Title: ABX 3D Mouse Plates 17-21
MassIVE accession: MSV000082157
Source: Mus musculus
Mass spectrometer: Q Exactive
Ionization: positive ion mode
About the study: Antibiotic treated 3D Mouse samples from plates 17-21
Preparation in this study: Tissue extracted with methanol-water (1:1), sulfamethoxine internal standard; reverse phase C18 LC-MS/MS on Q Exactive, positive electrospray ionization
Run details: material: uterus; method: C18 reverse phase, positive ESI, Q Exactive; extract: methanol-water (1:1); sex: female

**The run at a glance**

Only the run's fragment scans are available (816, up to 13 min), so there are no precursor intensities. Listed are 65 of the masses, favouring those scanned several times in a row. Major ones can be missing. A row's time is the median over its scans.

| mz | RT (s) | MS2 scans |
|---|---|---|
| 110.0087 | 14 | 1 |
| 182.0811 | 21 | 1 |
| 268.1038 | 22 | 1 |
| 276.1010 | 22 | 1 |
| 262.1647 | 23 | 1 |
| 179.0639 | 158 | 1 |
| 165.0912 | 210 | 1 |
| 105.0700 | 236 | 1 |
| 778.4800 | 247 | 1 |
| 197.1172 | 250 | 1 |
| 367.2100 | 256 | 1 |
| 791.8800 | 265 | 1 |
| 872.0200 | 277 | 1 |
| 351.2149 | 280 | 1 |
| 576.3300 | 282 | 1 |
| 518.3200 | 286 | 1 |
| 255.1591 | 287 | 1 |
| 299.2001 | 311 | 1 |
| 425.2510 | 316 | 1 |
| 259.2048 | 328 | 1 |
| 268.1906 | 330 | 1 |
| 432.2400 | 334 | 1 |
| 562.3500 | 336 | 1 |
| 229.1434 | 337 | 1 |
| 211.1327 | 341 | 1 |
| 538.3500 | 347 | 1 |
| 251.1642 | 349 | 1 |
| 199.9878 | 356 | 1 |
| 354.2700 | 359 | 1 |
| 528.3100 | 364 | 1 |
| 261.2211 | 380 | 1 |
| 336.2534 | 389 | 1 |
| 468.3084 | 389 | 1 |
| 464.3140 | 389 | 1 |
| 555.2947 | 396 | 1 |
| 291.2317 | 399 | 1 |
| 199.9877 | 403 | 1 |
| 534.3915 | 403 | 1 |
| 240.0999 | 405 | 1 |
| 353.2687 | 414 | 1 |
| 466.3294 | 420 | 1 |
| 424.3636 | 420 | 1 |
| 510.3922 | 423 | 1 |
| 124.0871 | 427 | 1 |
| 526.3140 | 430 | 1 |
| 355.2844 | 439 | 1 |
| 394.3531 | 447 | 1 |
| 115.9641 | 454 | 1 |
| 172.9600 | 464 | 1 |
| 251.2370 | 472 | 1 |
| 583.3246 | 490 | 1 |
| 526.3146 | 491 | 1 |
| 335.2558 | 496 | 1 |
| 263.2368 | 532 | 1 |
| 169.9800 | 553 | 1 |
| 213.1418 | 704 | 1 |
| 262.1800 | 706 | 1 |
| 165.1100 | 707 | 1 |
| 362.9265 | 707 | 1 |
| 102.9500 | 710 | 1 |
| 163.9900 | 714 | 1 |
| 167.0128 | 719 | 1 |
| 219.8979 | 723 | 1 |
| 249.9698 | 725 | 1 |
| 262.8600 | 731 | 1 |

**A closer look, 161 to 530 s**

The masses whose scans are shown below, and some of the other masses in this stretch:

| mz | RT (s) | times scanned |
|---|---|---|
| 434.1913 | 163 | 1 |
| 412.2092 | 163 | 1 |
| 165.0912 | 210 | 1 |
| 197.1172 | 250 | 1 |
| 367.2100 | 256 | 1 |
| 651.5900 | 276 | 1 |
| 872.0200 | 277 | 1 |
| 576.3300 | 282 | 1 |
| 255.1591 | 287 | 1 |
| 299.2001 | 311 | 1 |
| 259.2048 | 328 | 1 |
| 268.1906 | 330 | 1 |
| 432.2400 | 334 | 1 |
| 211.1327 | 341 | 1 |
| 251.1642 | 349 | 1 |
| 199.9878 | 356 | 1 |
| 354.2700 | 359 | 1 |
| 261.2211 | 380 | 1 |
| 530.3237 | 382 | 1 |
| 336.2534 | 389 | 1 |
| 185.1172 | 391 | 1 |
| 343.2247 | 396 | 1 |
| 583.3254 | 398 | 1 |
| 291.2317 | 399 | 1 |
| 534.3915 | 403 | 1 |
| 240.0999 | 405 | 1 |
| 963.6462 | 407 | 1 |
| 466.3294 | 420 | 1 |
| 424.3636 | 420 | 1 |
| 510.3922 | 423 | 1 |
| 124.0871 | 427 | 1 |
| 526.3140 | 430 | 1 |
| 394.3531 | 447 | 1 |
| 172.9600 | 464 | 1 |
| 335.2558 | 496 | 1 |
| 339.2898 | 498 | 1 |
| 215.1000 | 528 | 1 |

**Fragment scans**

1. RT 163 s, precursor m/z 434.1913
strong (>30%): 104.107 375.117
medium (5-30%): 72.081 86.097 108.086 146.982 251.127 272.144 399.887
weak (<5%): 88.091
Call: Tentatively the lipid LPC 9:1;O (C17H34NO8P, [M+Na]+). (p = 0.50).
Peak assignments: 375.117 C14H25NaO8P+ loss of C3H9N; 251.127 C14H19O4+; 146.982 C2H5NaO4P+; 104.107 C5H14NO+; 86.097 C5H12N+; 72.081 C4H10N+

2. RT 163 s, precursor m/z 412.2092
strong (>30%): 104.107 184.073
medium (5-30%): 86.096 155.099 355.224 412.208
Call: Appears at about the same time as scan 1, and together they fit one molecule, C17H34NO8P, as [M+Na]+ there and [M+H]+ here. That would make the ion C17H35NO8P+.
Peak assignments: 412.208 precursor; 184.073 C5H15NO4P+; 104.107 C5H14NO+; 86.096 C5H12N+

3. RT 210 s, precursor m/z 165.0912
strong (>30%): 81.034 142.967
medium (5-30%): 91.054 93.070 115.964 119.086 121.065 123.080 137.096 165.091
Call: The ion is C10H13O2+. (p = 0.96).
Peak assignments: 165.091 precursor; 137.096 C9H13O+ loss of CO; 123.080 C8H11O+ loss of C2H2O; 121.065 C8H9O+ loss of C2H4O; 119.086 C9H11+ loss of CH2O2; 93.070 C7H9+ loss of C3H4O2; 91.054 C7H7+ loss of C3H6O2; 81.034 C5H5O+ loss of C5H8O
Structure candidates for C10H14O3 [M+H-H2O]+, most likely first: 5-(furan-2-yl)-3-methylpentanoic acid, CC(CCc1ccco1)CC(=O)O, p=24%; 6-(furan-2-yl)hexanoic acid, O=C(O)CCCCCc1ccco1, p=4%; not listed, p=72%

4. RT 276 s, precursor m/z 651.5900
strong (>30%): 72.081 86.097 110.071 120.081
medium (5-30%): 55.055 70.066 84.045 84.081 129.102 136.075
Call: By mass alone: 129.102 C6H13N2O+, 120.081 C8H10N+, 110.071 C5H8N3+, 86.097 C5H12N+, 84.081 C5H10N+, 84.045 C4H6NO+, 72.081 C4H10N+, 70.066 C4H8N+, 55.055 C4H7+. Possible markers: 120.081 (phenylalanine immonium), 110.071 (histidine immonium), 86.097 (leucine or isoleucine immonium). No formula scored well. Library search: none.

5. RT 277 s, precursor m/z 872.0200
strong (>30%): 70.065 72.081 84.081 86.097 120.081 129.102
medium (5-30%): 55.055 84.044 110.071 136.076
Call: By mass alone: 136.076 C8H10NO+, 129.102 C6H13N2O+, 120.081 C8H10N+, 110.071 C5H8N3+, 86.097 C5H12N+, 84.081 C5H10N+, 84.044 C4H6NO+, 72.081 C4H10N+, 70.065 C4H8N+, 55.055 C4H7+. Possible markers: 136.076 (tyrosine immonium), 120.081 (phenylalanine immonium), 110.071 (histidine immonium). No formula scored well. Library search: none.

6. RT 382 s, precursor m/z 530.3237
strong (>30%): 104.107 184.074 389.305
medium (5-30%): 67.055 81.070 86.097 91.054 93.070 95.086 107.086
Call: The ion is C27H49NO7P+. (p = 0.97). Likely class: Glycerophospholipids.
Peak assignments: 389.305 C25H41O3+ loss of C2H8NO4P; 184.074 C5H15NO4P+; 107.086 C8H11+; 104.107 C5H14NO+; 95.086 C7H11+; 93.070 C7H9+; 91.054 C7H7+; 86.097 C5H12N+; 81.070 C6H9+; 67.055 C5H7+

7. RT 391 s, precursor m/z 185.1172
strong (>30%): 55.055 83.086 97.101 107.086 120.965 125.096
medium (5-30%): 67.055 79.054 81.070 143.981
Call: The ion is C10H17O3+. (p = 1.00).
Peak assignments: 125.096 C8H13O+ loss of C2H4O2; 107.086 C8H11+ loss of C2H6O3; 97.101 C7H13+ loss of C3H4O3; 83.086 C6H11+ loss of C4H6O3; 81.070 C6H9+ loss of C4H8O3; 79.054 C6H7+ loss of C4H10O3; 67.055 C5H7+ loss of C5H10O3; 55.055 C4H7+ loss of C6H10O3

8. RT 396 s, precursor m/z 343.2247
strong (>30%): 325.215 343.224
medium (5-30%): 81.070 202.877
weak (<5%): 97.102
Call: The ion is C20H32NaO3+. (p = 0.95).
Peak assignments: 343.224 precursor; 325.215 C20H30NaO2+ loss of H2O; 97.102 C7H13+; 81.070 C6H9+
Structure candidates for C20H32O3 [M+Na]+, most likely first: C=CC(C)(O)CCC1(C)C(C)CCC2(C)C(C)=C(C(=O)O)CC21, p=12%; C=CC(C)(O)CCC1=C(C)CCC2C(C)(C(=O)O)CCCC12C, p=5%; not listed, p=83%

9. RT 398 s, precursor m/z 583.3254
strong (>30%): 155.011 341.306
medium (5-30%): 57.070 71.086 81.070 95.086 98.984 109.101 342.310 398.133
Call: Probably LPI 18:0, C27H53O12P, as [M+H-H2O]+. (p = 0.80).
Peak assignments: 341.306 C21H41O3+; 155.011 C3H8O5P+; 109.101 C8H13+; 98.984 H4O4P+; 95.086 C7H11+; 81.070 C6H9+; 71.086 C5H11+; 57.070 C4H9+

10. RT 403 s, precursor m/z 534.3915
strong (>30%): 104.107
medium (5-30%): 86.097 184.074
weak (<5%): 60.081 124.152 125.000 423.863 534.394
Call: The ion is C28H57NO6P+. (p = 0.99). Likely class: Glycerophospholipids.
Peak assignments: 534.394 precursor; 184.074 C5H15NO4P+; 125.000 C2H6O4P+; 104.107 C5H14NO+; 86.097 C5H12N+

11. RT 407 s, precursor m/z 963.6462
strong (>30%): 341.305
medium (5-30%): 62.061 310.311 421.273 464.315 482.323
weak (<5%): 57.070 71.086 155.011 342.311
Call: The ion is C46H97N2O14P2+. (p = 0.96). Likely class: Glycerophospholipids.
Peak assignments: 341.305 C21H41O3+; 310.311 C20H40NO+; 155.011 C3H8O5P+; 62.061 C2H8NO+

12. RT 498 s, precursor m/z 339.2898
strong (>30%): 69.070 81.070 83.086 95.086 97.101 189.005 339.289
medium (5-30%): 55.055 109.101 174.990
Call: Likely formula C21H40O4 ([M+H-H2O]+, ion C21H39O3+). (p = 0.95). Likely class: Glycerolipids.
Peak assignments: 339.289 precursor; 109.101 C8H13+; 97.101 C7H13+; 95.086 C7H11+; 83.086 C6H11+; 81.070 C6H9+; 69.070 C5H9+; 55.055 C4H7+

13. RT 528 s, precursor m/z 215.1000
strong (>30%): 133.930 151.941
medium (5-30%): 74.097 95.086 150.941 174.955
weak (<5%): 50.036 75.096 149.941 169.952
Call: By mass alone: 74.097 C4H12N+. No formula scored well. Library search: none.

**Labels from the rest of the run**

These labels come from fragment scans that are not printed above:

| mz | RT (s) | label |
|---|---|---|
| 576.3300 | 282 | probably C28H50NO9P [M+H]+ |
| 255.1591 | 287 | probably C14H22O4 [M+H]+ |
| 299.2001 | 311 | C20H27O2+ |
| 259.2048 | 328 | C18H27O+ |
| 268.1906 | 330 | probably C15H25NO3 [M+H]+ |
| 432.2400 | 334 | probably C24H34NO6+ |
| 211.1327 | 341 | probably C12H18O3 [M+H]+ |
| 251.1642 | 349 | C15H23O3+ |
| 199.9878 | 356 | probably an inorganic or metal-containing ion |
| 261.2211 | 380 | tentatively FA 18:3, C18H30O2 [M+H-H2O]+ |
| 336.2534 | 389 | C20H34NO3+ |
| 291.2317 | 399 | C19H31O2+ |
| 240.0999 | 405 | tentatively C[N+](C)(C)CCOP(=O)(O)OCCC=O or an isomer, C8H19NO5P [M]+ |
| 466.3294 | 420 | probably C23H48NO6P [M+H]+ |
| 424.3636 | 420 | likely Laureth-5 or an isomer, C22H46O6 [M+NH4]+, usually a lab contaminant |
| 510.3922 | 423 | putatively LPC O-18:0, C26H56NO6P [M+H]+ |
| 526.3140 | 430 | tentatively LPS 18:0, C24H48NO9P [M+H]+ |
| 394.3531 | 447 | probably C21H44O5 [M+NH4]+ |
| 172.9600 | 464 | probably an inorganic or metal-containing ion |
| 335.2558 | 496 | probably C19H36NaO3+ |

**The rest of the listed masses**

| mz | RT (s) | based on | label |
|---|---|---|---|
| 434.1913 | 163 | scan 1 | tentatively LPC 9:1;O, C17H34NO8P [M+Na]+ |
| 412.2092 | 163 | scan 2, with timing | probably [M+H]+ of the molecule that gives 434.1913 (tentatively LPC 9:1;O) |
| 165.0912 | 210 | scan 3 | C10H13O2+ |
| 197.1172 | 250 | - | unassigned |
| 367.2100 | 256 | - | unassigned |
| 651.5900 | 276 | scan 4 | unassigned |
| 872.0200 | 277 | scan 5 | unassigned |
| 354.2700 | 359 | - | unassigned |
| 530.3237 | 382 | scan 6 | C27H49NO7P+ |
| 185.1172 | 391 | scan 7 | C10H17O3+ |
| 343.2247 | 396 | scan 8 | C20H32NaO3+ |
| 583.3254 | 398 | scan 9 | likely LPI 18:0, C27H53O12P [M+H-H2O]+ |
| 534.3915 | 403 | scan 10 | C28H57NO6P+ |
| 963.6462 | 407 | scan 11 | C46H97N2O14P2+ |
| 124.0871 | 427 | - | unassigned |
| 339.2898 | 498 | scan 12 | probably C21H40O4 [M+H-H2O]+ |
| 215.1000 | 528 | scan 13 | unassigned |

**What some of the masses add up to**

- At 163 s, 2 masses probably come from one molecule, tentatively LPC 9:1;O (C17H34NO8P): 434.1913 [M+Na]+ and 412.2092 [M+H]+.